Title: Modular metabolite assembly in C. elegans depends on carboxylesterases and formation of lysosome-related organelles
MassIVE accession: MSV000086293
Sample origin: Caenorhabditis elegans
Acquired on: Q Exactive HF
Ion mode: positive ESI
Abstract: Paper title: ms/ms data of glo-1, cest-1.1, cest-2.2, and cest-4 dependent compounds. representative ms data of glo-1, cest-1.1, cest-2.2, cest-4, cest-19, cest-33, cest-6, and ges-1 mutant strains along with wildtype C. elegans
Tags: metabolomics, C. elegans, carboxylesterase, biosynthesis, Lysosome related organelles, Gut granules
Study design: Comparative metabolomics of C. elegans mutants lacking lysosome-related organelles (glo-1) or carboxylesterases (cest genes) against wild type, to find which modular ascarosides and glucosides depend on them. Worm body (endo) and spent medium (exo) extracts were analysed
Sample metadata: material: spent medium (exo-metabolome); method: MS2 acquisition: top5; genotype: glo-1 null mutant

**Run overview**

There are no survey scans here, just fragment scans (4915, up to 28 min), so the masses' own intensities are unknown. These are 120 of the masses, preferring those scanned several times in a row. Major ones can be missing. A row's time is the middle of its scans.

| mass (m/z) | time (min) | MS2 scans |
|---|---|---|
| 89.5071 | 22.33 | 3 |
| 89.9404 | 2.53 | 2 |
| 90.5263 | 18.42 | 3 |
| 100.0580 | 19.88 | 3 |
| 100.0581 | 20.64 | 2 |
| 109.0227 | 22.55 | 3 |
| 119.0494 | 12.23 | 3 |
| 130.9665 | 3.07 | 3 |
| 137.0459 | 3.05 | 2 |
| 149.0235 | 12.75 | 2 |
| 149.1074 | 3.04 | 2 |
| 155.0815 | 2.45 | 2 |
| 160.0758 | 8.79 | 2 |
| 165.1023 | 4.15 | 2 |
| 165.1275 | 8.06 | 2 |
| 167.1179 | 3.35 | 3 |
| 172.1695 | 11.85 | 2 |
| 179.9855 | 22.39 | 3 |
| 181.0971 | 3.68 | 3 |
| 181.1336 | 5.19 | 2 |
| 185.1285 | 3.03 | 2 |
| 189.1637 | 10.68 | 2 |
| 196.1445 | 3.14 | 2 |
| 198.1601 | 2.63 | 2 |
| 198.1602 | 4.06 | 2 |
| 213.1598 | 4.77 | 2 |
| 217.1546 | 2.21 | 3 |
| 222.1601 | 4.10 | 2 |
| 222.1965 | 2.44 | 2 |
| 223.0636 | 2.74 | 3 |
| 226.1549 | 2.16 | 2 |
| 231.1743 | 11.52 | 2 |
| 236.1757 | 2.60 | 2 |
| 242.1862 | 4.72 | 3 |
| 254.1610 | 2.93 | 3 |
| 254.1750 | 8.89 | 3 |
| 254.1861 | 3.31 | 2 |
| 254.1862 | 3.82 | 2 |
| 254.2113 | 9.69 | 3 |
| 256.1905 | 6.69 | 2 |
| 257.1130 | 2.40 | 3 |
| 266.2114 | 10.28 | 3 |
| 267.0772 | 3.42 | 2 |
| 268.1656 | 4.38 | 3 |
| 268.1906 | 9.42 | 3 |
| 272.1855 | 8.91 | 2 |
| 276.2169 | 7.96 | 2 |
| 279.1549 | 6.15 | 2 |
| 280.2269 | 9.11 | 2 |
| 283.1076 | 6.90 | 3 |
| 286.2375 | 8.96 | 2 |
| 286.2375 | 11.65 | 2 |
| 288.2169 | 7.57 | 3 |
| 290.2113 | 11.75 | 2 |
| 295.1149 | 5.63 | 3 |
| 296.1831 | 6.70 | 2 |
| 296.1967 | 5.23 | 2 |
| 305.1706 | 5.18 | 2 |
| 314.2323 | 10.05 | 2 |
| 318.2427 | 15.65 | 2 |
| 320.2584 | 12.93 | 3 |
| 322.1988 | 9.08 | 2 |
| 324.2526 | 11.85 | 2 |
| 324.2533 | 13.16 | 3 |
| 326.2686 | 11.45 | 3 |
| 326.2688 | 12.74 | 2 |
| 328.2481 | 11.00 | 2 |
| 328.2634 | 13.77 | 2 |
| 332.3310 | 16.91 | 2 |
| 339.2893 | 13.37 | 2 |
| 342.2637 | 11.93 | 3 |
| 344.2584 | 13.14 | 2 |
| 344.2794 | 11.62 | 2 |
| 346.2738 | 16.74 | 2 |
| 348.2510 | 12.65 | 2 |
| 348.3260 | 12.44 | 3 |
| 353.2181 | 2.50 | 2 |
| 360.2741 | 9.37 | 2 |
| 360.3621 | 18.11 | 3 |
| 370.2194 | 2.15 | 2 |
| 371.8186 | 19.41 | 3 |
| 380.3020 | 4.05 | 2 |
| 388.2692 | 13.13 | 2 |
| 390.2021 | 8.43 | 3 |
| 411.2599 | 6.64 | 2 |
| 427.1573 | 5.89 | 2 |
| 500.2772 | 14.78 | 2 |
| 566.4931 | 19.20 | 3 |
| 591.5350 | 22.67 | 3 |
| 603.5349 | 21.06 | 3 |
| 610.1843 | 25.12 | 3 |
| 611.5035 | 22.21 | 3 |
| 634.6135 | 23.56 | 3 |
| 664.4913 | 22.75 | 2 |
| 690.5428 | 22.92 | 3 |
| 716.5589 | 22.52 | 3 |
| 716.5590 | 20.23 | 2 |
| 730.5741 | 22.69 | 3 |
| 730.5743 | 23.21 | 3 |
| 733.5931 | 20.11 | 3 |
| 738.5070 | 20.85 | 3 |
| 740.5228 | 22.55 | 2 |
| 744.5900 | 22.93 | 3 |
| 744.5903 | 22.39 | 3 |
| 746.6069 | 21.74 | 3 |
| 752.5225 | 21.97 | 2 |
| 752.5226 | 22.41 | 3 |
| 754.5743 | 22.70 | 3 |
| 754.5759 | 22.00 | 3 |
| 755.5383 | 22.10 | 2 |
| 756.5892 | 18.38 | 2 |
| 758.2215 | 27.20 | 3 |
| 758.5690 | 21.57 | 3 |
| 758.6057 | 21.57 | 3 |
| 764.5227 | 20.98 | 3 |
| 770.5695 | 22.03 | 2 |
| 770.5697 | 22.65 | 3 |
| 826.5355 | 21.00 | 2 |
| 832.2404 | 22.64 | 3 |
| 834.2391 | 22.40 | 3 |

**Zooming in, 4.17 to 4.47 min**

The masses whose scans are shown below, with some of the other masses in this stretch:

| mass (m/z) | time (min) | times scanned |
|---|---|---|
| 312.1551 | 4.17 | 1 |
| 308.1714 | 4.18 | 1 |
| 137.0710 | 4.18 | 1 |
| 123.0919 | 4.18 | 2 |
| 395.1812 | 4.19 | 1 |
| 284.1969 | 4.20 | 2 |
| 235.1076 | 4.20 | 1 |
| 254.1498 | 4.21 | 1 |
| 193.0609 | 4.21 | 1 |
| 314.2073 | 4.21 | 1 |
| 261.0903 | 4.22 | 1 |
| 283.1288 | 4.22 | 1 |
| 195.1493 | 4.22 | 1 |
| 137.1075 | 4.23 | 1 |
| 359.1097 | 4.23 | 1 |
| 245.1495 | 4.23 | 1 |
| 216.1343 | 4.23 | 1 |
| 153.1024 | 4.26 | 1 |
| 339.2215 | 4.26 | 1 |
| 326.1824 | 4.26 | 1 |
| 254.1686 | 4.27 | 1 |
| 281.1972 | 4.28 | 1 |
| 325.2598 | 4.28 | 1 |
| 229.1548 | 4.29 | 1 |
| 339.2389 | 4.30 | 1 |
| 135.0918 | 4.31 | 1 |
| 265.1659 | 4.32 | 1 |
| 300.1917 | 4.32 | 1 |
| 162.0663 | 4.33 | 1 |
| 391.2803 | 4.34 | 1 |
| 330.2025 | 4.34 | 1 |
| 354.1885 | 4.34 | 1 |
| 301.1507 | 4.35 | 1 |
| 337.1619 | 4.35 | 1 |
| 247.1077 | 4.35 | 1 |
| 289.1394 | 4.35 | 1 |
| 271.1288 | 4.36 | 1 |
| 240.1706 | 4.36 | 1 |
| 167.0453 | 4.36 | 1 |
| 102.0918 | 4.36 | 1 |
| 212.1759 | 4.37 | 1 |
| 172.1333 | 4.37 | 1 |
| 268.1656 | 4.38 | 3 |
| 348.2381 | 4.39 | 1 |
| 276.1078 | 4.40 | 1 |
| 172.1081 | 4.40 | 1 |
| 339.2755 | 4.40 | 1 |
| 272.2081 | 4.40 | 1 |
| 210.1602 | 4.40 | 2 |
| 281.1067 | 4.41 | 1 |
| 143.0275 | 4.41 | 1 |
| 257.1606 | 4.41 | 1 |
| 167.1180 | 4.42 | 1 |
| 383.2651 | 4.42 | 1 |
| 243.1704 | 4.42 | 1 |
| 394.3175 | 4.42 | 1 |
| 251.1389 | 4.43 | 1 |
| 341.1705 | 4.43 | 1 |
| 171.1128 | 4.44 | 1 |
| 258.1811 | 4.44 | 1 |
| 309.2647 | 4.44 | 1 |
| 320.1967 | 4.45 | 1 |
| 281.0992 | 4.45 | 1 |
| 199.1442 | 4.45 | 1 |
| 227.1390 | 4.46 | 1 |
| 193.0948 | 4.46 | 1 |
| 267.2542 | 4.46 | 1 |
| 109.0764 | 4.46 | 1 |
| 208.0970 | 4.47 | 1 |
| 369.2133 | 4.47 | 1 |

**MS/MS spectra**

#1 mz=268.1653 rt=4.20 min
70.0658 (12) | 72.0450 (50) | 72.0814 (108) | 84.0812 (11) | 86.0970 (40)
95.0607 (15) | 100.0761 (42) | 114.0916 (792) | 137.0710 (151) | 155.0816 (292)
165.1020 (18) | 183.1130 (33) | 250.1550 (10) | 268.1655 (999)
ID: Composition C13H22N3O3+; not identified further. Estimated probability 0.99.
Assigned peaks: 72.0450 = C3H6NO+; 72.0814 = C4H10N+; 86.0970 = C5H12N+; 100.0761 = C5H10NO+; 114.0916 = C6H12NO+; 137.0710 = C7H9N2O+; 155.0816 = C7H11N2O2+; 183.1130 = C9H15N2O2+ (loss of C4H7NO); 268.1655 = C13H22N3O3+ (precursor)

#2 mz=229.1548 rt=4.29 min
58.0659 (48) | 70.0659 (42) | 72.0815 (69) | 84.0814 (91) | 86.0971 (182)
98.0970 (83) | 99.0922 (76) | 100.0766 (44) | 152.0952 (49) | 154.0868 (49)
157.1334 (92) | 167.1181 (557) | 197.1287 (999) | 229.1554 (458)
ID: Composition C11H21N2O3+; not identified further. Estimated probability 0.98.
Assigned peaks: 58.0659 = C3H8N+; 70.0659 = C4H8N+; 72.0815 = C4H10N+; 84.0814 = C5H10N+; 86.0971 = C5H12N+; 98.0970 = C6H12N+; 99.0922 = C5H11N2+; 100.0766 = C5H10NO+; 154.0868 = C8H12NO2+ (loss of C3H9NO); 157.1334 = C8H17N2O+ (loss of C3H4O2); 167.1181 = C9H15N2O+ (loss of C2H6O2); 197.1287 = C10H17N2O2+ (loss of CH4O); 229.1554 = C11H21N2O3+ (precursor)

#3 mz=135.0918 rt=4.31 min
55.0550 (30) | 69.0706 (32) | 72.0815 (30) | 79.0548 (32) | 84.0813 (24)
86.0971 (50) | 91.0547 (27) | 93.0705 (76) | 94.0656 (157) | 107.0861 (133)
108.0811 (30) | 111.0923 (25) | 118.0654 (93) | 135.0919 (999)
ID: Composition C8H11N2+; not identified further. Estimated probability 0.98.
Assigned peaks: 55.0550 = C4H7+ (loss of C4H4N2); 69.0706 = C5H9+ (loss of C3H2N2); 79.0548 = C6H7+ (loss of C2H4N2); 91.0547 = C7H7+ (loss of CH4N2); 93.0705 = C7H9+ (loss of CH2N2); 94.0656 = C6H8N+ (loss of C2H3N); 108.0811 = C7H10N+ (loss of HCN); 118.0654 = C8H8N+ (loss of NH3); 135.0919 = C8H11N2+ (precursor)

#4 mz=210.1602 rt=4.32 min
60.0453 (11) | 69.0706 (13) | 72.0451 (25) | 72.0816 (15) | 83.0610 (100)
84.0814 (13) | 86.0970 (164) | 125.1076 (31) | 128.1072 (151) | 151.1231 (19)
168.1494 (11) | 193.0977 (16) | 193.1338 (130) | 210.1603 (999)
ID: Likely formula C11H19N3O ([M+H]+, ion C11H20N3O+). Estimated probability 0.95.
Assigned peaks: 60.0453 = C2H6NO+; 69.0706 = C5H9+; 72.0451 = C3H6NO+; 72.0816 = C4H10N+; 83.0610 = C4H7N2+; 84.0814 = C5H10N+; 86.0970 = C5H12N+; 125.1076 = C7H13N2+ (loss of C4H7NO); 128.1072 = C7H14NO+ (loss of C4H6N2); 151.1231 = C9H15N2+ (loss of C2H5NO); 168.1494 = C9H18N3+ (loss of C2H2O); 193.1338 = C11H17N2O+ (loss of NH3); 210.1603 = C11H20N3O+ (precursor)
Chance of each structure for C11H19N3O [M+H]+: N-[5-(1H-pyrrol-2-ylamino)pentyl]acetamide, CC(=O)NCCCCCNc1ccc[nH]1: 0.19; none of these: 0.81

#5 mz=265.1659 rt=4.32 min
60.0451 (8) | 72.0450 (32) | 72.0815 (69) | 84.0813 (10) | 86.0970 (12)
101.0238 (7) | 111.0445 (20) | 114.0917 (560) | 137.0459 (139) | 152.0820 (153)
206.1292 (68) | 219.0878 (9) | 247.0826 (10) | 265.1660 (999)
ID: Tentative composition C13H21N4O2+. Estimated probability 0.58.
Assigned peaks: 72.0450 = C3H6NO+; 72.0815 = C4H10N+; 114.0917 = C6H12NO+; 137.0459 = C5H5N4O+; 152.0820 = C7H10N3O+; 206.1292 = C11H16N3O+ (loss of C2H5NO); 265.1660 = C13H21N4O2+ (precursor)

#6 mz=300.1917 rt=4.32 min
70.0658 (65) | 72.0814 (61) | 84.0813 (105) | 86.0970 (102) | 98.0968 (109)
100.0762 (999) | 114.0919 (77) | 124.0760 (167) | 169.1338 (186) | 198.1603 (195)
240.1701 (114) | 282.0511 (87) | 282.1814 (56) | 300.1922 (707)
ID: Tentative composition C14H26N3O4+. Estimated probability 0.86.
Assigned peaks: 70.0658 = C4H8N+; 72.0814 = C4H10N+; 84.0813 = C5H10N+; 86.0970 = C5H12N+; 98.0968 = C6H12N+; 100.0762 = C5H10NO+; 114.0919 = C6H12NO+; 124.0760 = C7H10NO+; 169.1338 = C9H17N2O+; 198.1603 = C10H20N3O+; 300.1922 = C14H26N3O4+ (precursor)

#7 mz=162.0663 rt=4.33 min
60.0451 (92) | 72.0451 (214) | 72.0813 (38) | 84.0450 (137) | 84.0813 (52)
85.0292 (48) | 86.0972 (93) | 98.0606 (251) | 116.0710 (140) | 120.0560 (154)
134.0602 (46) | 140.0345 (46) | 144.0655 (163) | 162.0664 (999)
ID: Likely formula C8H7N3O ([M+H]+, ion C8H8N3O+).

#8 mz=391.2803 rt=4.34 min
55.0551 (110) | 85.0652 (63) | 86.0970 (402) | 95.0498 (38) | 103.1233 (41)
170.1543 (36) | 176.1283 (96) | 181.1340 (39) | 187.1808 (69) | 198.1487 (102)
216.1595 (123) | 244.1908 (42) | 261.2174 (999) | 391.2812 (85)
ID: Tentative composition C19H39N2O6+. Estimated probability 0.61.
Assigned peaks: 55.0551 = C4H7+; 85.0652 = C5H9O+; 86.0970 = C5H12N+; 103.1233 = C5H15N2+; 176.1283 = C8H18NO3+; 187.1808 = C10H23N2O+; 216.1595 = C11H22NO3+; 261.2174 = C13H29N2O3+; 391.2812 = C19H39N2O6+ (precursor)

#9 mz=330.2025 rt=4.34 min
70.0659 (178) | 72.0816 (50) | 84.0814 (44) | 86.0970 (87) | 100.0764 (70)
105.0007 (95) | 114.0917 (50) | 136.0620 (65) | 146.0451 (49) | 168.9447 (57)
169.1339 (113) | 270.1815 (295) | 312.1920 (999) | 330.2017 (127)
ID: Composition C15H28N3O5+; not identified further.

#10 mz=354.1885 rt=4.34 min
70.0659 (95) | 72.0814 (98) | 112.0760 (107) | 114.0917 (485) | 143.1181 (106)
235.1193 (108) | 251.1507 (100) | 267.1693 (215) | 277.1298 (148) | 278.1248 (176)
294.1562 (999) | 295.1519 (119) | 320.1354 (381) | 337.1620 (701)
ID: Tentative formulas, best first: C14H32N3O3S2+, score 0.83. The first would be C14H31N3O3S2 as [M+H]+. Assuming C14H32N3O3S2+: assigned product ions: 337.1620 C14H29N2O3S2+, 295.1519 C12H27N2O2S2+, 294.1562 C13H28NO2S2+, 278.1248 C12H24NO2S2+, 277.1298 C13H25O2S2+, 251.1507 C12H27OS2+, 235.1193 C11H23OS2+, 143.1181 C7H15N2O+, 114.0917 C6H12NO+, 112.0760 C6H10NO+, 72.0814 C4H10N+, 70.0659 C4H8N+. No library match.

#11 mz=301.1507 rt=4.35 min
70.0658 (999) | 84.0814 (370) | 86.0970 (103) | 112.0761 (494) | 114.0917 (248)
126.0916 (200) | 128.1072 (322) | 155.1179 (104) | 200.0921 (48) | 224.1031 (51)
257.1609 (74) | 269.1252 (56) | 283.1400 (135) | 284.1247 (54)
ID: Composition C12H21N4O5+; not identified further. Estimated probability 0.95.
Assigned peaks: 70.0658 = C4H8N+; 84.0814 = C5H10N+; 86.0970 = C5H12N+; 112.0761 = C6H10NO+; 114.0917 = C6H12NO+; 126.0916 = C7H12NO+; 128.1072 = C7H14NO+; 155.1179 = C8H15N2O+; 200.0921 = C9H14NO4+; 224.1031 = C10H14N3O3+ (loss of C2H7NO2); 269.1252 = C11H17N4O4+ (loss of CH4O); 284.1247 = C12H18N3O5+ (loss of NH3)

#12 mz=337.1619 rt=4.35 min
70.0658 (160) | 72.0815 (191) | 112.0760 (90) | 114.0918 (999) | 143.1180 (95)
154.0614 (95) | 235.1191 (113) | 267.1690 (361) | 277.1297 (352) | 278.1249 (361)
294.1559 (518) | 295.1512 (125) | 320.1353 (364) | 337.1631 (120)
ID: By mass alone: 154.0614 C6H8N3O2+, 143.1180 C7H15N2O+, 114.0918 C6H12NO+, 112.0760 C6H10NO+, 72.0815 C4H10N+, 70.0658 C4H8N+. Often a marker: 70.0658 (proline immonium); isomers are possible. Tentative formulas, best first: C14H29N2O3S2+, score 0.33. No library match.

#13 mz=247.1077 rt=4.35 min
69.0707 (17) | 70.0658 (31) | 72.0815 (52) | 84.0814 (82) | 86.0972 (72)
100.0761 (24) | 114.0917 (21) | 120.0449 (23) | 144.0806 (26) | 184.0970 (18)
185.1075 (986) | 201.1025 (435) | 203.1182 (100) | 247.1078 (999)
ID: Likely formula C13H14N2O3 ([M+H]+, ion C13H15N2O3+). Estimated probability 0.72.
Assigned peaks: 72.0815 = C4H10N+; 84.0814 = C5H10N+; 185.1075 = C12H13N2+ (loss of CH2O3); 201.1025 = C12H13N2O+ (loss of CH2O2); 203.1182 = C12H15N2O+ (loss of CO2); 247.1078 = C13H15N2O3+ (precursor)

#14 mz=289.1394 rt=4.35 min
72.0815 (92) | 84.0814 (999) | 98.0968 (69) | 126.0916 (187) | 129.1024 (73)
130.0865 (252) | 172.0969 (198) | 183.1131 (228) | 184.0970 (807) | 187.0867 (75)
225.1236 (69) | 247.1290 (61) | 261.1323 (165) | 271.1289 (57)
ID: Likely formula C12H20N2O6 ([M+H]+, ion C12H21N2O6+). Estimated probability 0.98.
Assigned peaks: 72.0815 = C4H10N+; 84.0814 = C5H10N+; 98.0968 = C6H12N+; 126.0916 = C7H12NO+; 129.1024 = C6H13N2O+; 130.0865 = C6H12NO2+; 172.0969 = C8H14NO3+; 183.1131 = C9H15N2O2+; 184.0970 = C9H14NO3+; 187.0867 = C11H11N2O+; 225.1236 = C11H17N2O3+ (loss of CH2O2 + H2O); 247.1290 = C10H19N2O5+ (loss of C2H2O)
Chance of each structure for C12H20N2O6 [M+H]+: CC(=O)NC(CCCCNC(=O)CCC(=O)O)C(=O)O (in silico): 0.17; 6-acetamido-2-(3-carboxypropanoylamino)hexanoic acid, CC(=O)NCCCCC(NC(=O)CCC(=O)O)C(=O)O (in silico): 0.04; none of these: 0.79

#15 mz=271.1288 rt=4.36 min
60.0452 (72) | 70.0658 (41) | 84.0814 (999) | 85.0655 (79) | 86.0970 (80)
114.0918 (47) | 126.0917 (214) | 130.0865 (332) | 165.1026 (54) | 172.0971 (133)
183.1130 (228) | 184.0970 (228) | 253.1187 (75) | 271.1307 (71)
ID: Comes out with scan 14, and the two masses fit one molecule, C12H20N2O6, as [M+H]+ there and [M+H-H2O]+ here. So this ion is probably C12H19N2O5+.
Assigned peaks: 60.0452 = C2H6NO+; 70.0658 = C4H8N+; 84.0814 = C5H10N+; 85.0655 = C5H9O+; 86.0970 = C5H12N+; 114.0918 = C6H12NO+; 126.0917 = C7H12NO+; 130.0865 = C6H12NO2+; 165.1026 = C9H13N2O+; 172.0971 = C8H14NO3+ (loss of C4H5NO2); 183.1130 = C9H15N2O2+ (loss of C3H4O3); 184.0970 = C9H14NO3+ (loss of C3H5NO2); 253.1187 = C12H17N2O4+ (loss of H2O); 271.1307 = C12H19N2O5+ (precursor)

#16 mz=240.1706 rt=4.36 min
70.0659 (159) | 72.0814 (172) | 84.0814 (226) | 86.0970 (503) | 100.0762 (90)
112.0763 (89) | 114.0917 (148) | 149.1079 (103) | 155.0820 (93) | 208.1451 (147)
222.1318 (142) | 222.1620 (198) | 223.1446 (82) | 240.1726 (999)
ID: Tentative composition C12H22N3O2+. Estimated probability 0.70.
Assigned peaks: 70.0659 = C4H8N+; 72.0814 = C4H10N+; 84.0814 = C5H10N+; 86.0970 = C5H12N+; 100.0762 = C5H10NO+; 112.0763 = C6H10NO+; 114.0917 = C6H12NO+; 149.1079 = C9H13N2+ (loss of C3H9NO2); 155.0820 = C7H11N2O2+ (loss of C5H11N); 208.1451 = C11H18N3O+ (loss of CH4O); 222.1620 = C12H20N3O+ (loss of H2O); 223.1446 = C12H19N2O2+ (loss of NH3); 240.1726 = C12H22N3O2+ (precursor)

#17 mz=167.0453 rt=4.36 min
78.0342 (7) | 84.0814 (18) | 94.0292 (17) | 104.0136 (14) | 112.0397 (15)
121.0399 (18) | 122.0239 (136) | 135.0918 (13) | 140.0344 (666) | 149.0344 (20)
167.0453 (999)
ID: [M+H]+ of C7H6N2O3; best candidate, uncertain: 6-carbamoylpyridine-2-carboxylic acid, NC(=O)c1cccc(C(=O)O)n1. Estimated probability 0.55.
Assigned peaks: 122.0239 = C6H4NO2+ (loss of CH3NO); 140.0344 = C6H6NO3+ (loss of HCN); 167.0453 = C7H7N2O3+ (precursor)
Chance of each structure for C7H6N2O3 [M+H]+: 6-carbamoylpyridine-2-carboxylic acid, NC(=O)c1cccc(C(=O)O)n1: 0.55; none of these: 0.45

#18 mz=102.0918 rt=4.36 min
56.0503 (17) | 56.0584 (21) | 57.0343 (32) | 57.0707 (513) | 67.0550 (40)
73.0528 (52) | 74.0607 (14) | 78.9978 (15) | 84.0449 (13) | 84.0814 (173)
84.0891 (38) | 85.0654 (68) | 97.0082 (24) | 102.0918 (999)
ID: Composition C5H12NO+; not identified further. Estimated probability 1.00.
Assigned peaks: 57.0343 = C3H5O+ (loss of C2H7N); 57.0707 = C4H9+ (loss of CH3NO); 67.0550 = C5H7+ (loss of H2O + NH3); 84.0814 = C5H10N+ (loss of H2O); 85.0654 = C5H9O+ (loss of NH3); 102.0918 = C5H12NO+ (precursor)

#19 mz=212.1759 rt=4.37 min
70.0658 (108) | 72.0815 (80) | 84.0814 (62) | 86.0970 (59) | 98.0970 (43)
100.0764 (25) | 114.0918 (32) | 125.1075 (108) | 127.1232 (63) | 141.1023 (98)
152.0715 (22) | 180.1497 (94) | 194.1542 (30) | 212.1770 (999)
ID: Tentative composition C11H22N3O+. Estimated probability 0.57.
Assigned peaks: 70.0658 = C4H8N+; 72.0815 = C4H10N+; 84.0814 = C5H10N+; 86.0970 = C5H12N+; 98.0970 = C6H12N+; 100.0764 = C5H10NO+; 114.0918 = C6H12NO+ (loss of C5H10N2); 125.1075 = C7H13N2+ (loss of C4H9NO); 127.1232 = C7H15N2+ (loss of C4H7NO); 141.1023 = C7H13N2O+ (loss of C4H9N); 180.1497 = C10H18N3+ (loss of CH4O); 212.1770 = C11H22N3O+ (precursor)

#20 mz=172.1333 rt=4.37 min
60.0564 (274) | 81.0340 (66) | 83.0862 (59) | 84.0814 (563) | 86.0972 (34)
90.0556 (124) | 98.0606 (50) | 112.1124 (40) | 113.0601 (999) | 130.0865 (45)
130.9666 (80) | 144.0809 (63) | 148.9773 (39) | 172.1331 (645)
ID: Composition C9H18NO2+; not identified further. Estimated probability 0.99.
Assigned peaks: 81.0340 = C5H5O+; 83.0862 = C6H11+ (loss of C3H7NO2); 84.0814 = C5H10N+ (loss of C4H8O2); 90.0556 = C3H8NO2+ (loss of C6H10); 98.0606 = C5H8NO+ (loss of C4H10O); 113.0601 = C6H9O2+ (loss of C3H9N); 130.0865 = C6H12NO2+ (loss of C3H6); 172.1331 = C9H18NO2+ (precursor)

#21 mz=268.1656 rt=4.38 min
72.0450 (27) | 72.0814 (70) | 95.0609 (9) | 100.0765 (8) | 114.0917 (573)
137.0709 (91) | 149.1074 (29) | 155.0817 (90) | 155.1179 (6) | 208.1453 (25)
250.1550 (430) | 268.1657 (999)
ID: Composition C13H22N3O3+; not identified further. Estimated probability 0.99.
Assigned peaks: 72.0450 = C3H6NO+; 72.0814 = C4H10N+; 114.0917 = C6H12NO+; 137.0709 = C7H9N2O+; 149.1074 = C9H13N2+; 155.0817 = C7H11N2O2+; 208.1453 = C11H18N3O+ (loss of C2H4O2); 268.1657 = C13H22N3O3+ (precursor)

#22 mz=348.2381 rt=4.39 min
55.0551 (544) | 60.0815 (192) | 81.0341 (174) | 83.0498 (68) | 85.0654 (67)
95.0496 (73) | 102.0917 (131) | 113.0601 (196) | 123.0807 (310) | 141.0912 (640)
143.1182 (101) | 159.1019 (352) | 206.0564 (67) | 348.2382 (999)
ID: Tentative composition C17H34NO6+. Estimated probability 0.83.
Assigned peaks: 55.0551 = C4H7+; 60.0815 = C3H10N+; 81.0341 = C5H5O+; 83.0498 = C5H7O+; 85.0654 = C5H9O+; 95.0496 = C6H7O+; 102.0917 = C5H12NO+; 113.0601 = C6H9O2+; 123.0807 = C8H11O+; 141.0912 = C8H13O2+; 159.1019 = C8H15O3+; 348.2382 = C17H34NO6+ (precursor)
Chance of each structure for C17H30O6 [M+NH4]+: CC(C)OC(=O)C1CC1CCC(C)OC1OC(C)C(O)CC1O: 0.26; CCCOC(=O)C1CC1CCC(C)OC1OC(C)C(O)CC1O: 0.09; CC(CCC=CC(=O)OC(C)(C)C)OC1OC(C)C(O)CC1O: 0.05; ascr#17, CC(CCCCCCC=CC(=O)O)OC1OC(C)C(O)CC1O: 0.05; none of these: 0.55

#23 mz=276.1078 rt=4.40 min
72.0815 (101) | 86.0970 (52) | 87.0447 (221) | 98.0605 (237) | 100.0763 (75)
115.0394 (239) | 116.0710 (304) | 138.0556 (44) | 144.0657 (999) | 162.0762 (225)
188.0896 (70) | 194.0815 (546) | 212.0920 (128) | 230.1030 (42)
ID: Likely formula C11H17NO7 ([M+H]+, ion C11H18NO7+). Estimated probability 0.99.
Assigned peaks: 72.0815 = C4H10N+; 86.0970 = C5H12N+; 87.0447 = C4H7O2+; 98.0605 = C5H8NO+; 100.0763 = C5H10NO+; 115.0394 = C5H7O3+; 116.0710 = C5H10NO2+; 138.0556 = C7H8NO2+; 144.0657 = C6H10NO3+; 162.0762 = C6H12NO4+; 194.0815 = C10H12NO3+; 212.0920 = C10H14NO4+ (loss of CH2O2 + H2O); 230.1030 = C10H16NO5+ (loss of CH2O2)
Chance of each structure for C11H17NO7 [M+H]+: O=C(O)CCCC(=O)NC(CCCC(=O)O)C(=O)O (in silico): 0.20; 2-[4-carboxybutanoyl(methyl)amino]pentanedioic acid, CN(C(=O)CCCC(=O)O)C(CCC(=O)O)C(=O)O: 0.04; none of these: 0.76

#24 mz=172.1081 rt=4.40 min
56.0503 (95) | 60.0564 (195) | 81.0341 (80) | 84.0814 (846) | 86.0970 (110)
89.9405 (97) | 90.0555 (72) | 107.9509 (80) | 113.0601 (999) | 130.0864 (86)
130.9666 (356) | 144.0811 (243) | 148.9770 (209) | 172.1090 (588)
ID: Likely formula C7H13N3O2 ([M+H]+, ion C7H14N3O2+). Estimated probability 0.92.
Assigned peaks: 56.0503 = C3H6N+; 81.0341 = C5H5O+ (loss of C2H9N3O); 84.0814 = C5H10N+ (loss of C2H4N2O2); 86.0970 = C5H12N+ (loss of C2H2N2O2); 90.0555 = C3H8NO2+ (loss of C4H6N2); 113.0601 = C6H9O2+ (loss of CH5N3); 130.0864 = C6H12NO2+ (loss of CH2N2); 172.1090 = C7H14N3O2+ (precursor)

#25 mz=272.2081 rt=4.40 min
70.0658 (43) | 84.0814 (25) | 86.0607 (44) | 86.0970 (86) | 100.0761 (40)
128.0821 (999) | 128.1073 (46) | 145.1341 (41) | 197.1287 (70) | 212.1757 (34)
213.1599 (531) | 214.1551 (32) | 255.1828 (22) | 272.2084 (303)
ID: Likely formula C12H25N5O2 ([M+H]+, ion C12H26N5O2+). Estimated probability 0.97.
Assigned peaks: 70.0658 = C4H8N+; 86.0607 = C4H8NO+; 86.0970 = C5H12N+; 100.0761 = C5H10NO+; 128.0821 = C5H10N3O+; 128.1073 = C7H14NO+; 145.1341 = C7H17N2O+; 197.1287 = C10H17N2O2+ (loss of C2H9N3); 213.1599 = C11H21N2O2+ (loss of CH5N3); 272.2084 = C12H26N5O2+ (precursor)
Chance of each structure for C12H25N5O2 [M+H]+: CC(=O)NCCCCCNC(=O)CCCN=C(N)N (in silico): 0.17; none of these: 0.83

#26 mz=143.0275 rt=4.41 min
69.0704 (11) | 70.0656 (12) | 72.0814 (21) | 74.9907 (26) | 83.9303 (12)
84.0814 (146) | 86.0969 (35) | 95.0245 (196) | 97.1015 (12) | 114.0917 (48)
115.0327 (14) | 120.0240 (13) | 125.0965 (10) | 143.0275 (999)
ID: Tentative composition C5H7N2OS+.

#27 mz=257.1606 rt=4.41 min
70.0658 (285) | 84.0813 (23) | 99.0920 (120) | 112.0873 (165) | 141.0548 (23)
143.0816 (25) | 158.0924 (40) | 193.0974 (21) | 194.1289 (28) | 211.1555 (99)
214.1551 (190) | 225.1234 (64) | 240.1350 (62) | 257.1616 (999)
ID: Composition C11H21N4O3+; not identified further. Estimated probability 0.99.
Assigned peaks: 70.0658 = C4H8N+; 84.0813 = C5H10N+; 99.0920 = C5H11N2+; 112.0873 = C5H10N3+; 141.0548 = C7H9O3+; 143.0816 = C6H11N2O2+; 158.0924 = C6H12N3O2+ (loss of C5H9NO); 193.0974 = C10H13N2O2+; 194.1289 = C10H16N3O+ (loss of CH5NO2); 211.1555 = C10H19N4O+ (loss of CH2O2); 214.1551 = C10H20N3O2+ (loss of HNCO); 240.1350 = C11H18N3O3+ (loss of NH3); 257.1616 = C11H21N4O3+ (precursor)

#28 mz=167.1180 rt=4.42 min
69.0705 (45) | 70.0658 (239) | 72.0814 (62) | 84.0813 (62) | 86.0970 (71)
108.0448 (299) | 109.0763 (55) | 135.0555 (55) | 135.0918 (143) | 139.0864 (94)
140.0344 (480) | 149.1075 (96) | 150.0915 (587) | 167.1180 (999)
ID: Likely formula C9H14N2O ([M+H]+, ion C9H15N2O+). Estimated probability 0.84.
Assigned peaks: 69.0705 = C5H9+ (loss of C4H6N2O); 70.0658 = C4H8N+ (loss of C5H7NO); 72.0814 = C4H10N+ (loss of C5H5NO); 84.0813 = C5H10N+ (loss of C4H5NO); 86.0970 = C5H12N+ (loss of C4H3NO); 108.0448 = C6H6NO+ (loss of C3H9N); 109.0763 = C6H9N2+ (loss of C3H6O); 135.0918 = C8H11N2+ (loss of CH4O); 139.0864 = C7H11N2O+ (loss of C2H4); 149.1075 = C9H13N2+ (loss of H2O); 150.0915 = C9H12NO+ (loss of NH3); 167.1180 = C9H15N2O+ (precursor)

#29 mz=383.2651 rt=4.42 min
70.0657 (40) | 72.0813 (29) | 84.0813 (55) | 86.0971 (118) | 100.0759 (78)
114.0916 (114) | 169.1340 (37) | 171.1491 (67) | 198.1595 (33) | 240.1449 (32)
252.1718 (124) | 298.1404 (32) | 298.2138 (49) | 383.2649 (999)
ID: By mass alone: 169.1340 C9H17N2O+, 114.0916 C6H12NO+, 100.0759 C5H10NO+, 86.0971 C5H12N+, 84.0813 C5H10N+, 72.0813 C4H10N+, 70.0657 C4H8N+. Often a marker: 86.0971 (leucine or isoleucine immonium), 84.0813 (lysine or pipecolate immonium), 70.0657 (proline immonium); isomers are possible. Tentative formulas, best first: C19H35N4O4+, score 0.41. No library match.

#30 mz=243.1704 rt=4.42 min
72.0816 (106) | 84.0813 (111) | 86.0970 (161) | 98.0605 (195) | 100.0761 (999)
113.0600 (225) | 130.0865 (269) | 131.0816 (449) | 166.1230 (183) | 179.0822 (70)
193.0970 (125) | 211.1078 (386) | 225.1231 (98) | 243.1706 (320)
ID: Likely formula C12H22N2O3 ([M+H]+, ion C12H23N2O3+). Estimated probability 0.84.
Assigned peaks: 72.0816 = C4H10N+; 84.0813 = C5H10N+; 86.0970 = C5H12N+; 98.0605 = C5H8NO+; 100.0761 = C5H10NO+; 113.0600 = C6H9O2+; 130.0865 = C6H12NO2+; 131.0816 = C5H11N2O2+; 166.1230 = C10H16NO+ (loss of C2H7NO2); 243.1706 = C12H23N2O3+ (precursor)

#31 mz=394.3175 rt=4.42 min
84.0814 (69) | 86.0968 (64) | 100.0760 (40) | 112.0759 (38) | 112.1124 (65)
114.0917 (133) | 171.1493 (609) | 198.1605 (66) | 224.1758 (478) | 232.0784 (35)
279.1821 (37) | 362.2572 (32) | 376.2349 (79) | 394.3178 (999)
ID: By mass alone: 114.0917 C6H12NO+, 112.1124 C7H14N+, 112.0759 C6H10NO+, 100.0760 C5H10NO+, 86.0968 C5H12N+, 84.0814 C5H10N+. No formula scored well. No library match.

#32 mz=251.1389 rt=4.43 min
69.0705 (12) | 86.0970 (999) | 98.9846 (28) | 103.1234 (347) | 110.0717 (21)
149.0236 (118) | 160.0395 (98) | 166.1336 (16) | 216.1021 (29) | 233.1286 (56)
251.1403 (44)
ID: Likely formula C13H18N2O3 ([M+H]+, ion C13H19N2O3+). Estimated probability 0.99.
Assigned peaks: 86.0970 = C5H12N+; 103.1234 = C5H15N2+; 149.0236 = C8H5O3+; 233.1286 = C13H17N2O2+ (loss of H2O); 251.1403 = C13H19N2O3+ (precursor)
Chance of each structure for C13H18N2O3 [M+H]+: NCCCCCNC(=O)c1ccccc1C(=O)O (in silico): 0.21; none of these: 0.79

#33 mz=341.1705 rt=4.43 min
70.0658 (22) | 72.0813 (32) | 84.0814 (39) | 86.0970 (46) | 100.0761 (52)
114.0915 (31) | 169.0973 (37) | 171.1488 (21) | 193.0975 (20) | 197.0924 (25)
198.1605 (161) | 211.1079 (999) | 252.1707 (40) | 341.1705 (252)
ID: Tentative composition C16H25N2O6+. Estimated probability 0.52.
Assigned peaks: 86.0970 = C5H12N+; 100.0761 = C5H10NO+; 211.1079 = C10H15N2O3+; 341.1705 = C16H25N2O6+ (precursor)
Chance of each structure for C16H24N2O6 [M+H]+: Pirisudanol, Cc1ncc(COC(=O)CCC(=O)OCCN(C)C)c(CO)c1O: 0.11; none of these: 0.89

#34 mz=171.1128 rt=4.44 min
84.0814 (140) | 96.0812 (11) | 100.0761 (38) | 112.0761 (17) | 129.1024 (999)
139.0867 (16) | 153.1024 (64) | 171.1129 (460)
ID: Composition C8H15N2O2+; not identified further. Estimated probability 1.00.
Assigned peaks: 84.0814 = C5H10N+ (loss of C3H5NO2); 129.1024 = C6H13N2O+ (loss of C2H2O); 153.1024 = C8H13N2O+ (loss of H2O); 171.1129 = C8H15N2O2+ (precursor)

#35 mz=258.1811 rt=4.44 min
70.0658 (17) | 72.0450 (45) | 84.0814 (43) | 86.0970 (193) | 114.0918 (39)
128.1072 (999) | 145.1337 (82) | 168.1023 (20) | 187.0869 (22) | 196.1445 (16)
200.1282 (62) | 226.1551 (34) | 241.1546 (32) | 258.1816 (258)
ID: Tentative composition C12H24N3O3+. Estimated probability 0.89.
Assigned peaks: 72.0450 = C3H6NO+; 84.0814 = C5H10N+; 86.0970 = C5H12N+; 128.1072 = C7H14NO+; 145.1337 = C7H17N2O+; 200.1282 = C10H18NO3+ (loss of C2H6N2); 258.1816 = C12H24N3O3+ (precursor)

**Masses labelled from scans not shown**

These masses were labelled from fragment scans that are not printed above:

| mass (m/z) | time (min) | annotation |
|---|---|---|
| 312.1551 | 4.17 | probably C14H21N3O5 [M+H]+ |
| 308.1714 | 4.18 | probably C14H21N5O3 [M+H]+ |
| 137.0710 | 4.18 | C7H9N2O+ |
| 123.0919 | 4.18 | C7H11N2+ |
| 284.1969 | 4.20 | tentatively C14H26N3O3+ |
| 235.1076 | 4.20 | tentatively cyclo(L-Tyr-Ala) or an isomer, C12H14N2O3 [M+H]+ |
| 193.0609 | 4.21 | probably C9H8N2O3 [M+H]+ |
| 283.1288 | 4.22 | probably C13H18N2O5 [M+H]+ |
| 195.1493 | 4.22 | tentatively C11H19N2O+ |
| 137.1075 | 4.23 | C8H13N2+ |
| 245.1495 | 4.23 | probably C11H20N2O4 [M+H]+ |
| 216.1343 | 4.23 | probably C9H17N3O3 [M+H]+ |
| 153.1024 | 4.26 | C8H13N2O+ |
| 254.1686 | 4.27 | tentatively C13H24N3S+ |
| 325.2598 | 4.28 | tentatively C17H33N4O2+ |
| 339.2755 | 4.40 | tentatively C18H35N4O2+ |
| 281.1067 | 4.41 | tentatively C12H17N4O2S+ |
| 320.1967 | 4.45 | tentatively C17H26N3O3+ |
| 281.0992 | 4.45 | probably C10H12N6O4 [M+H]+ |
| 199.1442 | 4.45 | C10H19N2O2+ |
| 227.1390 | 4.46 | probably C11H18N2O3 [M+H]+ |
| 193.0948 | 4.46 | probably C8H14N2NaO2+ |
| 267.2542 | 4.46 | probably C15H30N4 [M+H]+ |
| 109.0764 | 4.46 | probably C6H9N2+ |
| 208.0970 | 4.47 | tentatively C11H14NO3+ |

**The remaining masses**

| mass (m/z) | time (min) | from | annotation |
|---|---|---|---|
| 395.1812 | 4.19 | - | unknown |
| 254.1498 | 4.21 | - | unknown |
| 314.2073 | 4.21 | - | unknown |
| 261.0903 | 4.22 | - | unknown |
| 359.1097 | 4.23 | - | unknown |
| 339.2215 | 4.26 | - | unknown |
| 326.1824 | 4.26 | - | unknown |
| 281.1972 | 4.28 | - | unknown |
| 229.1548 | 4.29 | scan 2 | C11H21N2O3+ |
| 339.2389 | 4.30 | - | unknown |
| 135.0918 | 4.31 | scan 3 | C8H11N2+ |
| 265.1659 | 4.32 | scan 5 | tentatively C13H21N4O2+ |
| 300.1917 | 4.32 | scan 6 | tentatively C14H26N3O4+ |
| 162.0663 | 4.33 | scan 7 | probably C8H7N3O [M+H]+ |
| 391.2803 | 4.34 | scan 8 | tentatively C19H39N2O6+ |
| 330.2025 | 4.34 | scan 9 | probably C15H28N3O5+ |
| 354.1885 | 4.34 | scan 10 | unknown |
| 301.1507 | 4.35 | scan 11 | C12H21N4O5+ |
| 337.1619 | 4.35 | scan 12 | unknown |
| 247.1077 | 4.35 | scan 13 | probably C13H14N2O3 [M+H]+ |
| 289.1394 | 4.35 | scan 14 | probably C12H20N2O6 [M+H]+ |
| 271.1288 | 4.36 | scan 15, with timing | probably [M+H-H2O]+ of the molecule that gives 289.1394 (C12H20N2O6) |
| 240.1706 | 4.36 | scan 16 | tentatively C12H22N3O2+ |
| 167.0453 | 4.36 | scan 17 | tentatively 6-carbamoylpyridine-2-carboxylic acid, C7H6N2O3 [M+H]+ |
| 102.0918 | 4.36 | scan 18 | C5H12NO+ |
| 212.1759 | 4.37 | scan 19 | tentatively C11H22N3O+ |
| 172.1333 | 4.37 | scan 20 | C9H18NO2+ |
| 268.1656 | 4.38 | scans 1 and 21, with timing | probably [M+NH4]+ of the molecule that gives 251.1389 (C13H18N2O3) |
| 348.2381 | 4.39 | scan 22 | tentatively C17H34NO6+ |
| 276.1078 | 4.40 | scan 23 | probably C11H17NO7 [M+H]+ |
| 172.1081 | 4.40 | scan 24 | probably C7H13N3O2 [M+H]+ |
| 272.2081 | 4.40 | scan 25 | probably C12H25N5O2 [M+H]+ |
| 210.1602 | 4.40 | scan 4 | probably C11H19N3O [M+H]+ |
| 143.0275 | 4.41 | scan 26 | tentatively C5H7N2OS+ |
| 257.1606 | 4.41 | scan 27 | C11H21N4O3+ |
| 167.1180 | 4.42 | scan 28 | probably C9H14N2O [M+H]+ |
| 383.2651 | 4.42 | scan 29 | unknown |
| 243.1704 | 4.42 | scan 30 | probably C12H22N2O3 [M+H]+ |
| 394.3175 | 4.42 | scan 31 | unknown |
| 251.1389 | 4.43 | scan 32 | probably C13H18N2O3 [M+H]+ |
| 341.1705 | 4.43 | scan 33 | tentatively C16H25N2O6+ |
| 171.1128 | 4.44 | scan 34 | C8H15N2O2+ |
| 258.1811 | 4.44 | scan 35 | tentatively C12H24N3O3+ |
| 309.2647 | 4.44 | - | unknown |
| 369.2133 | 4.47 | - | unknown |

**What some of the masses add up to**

- At 4.35 min, 2 masses probably come from one molecule, C12H20N2O6: 289.1394 [M+H]+ and 271.1288 [M+H-H2O]+.
- At 4.43 min, 2 masses probably come from one molecule, C13H18N2O3: 251.1389 [M+H]+ and 268.1656 [M+NH4]+.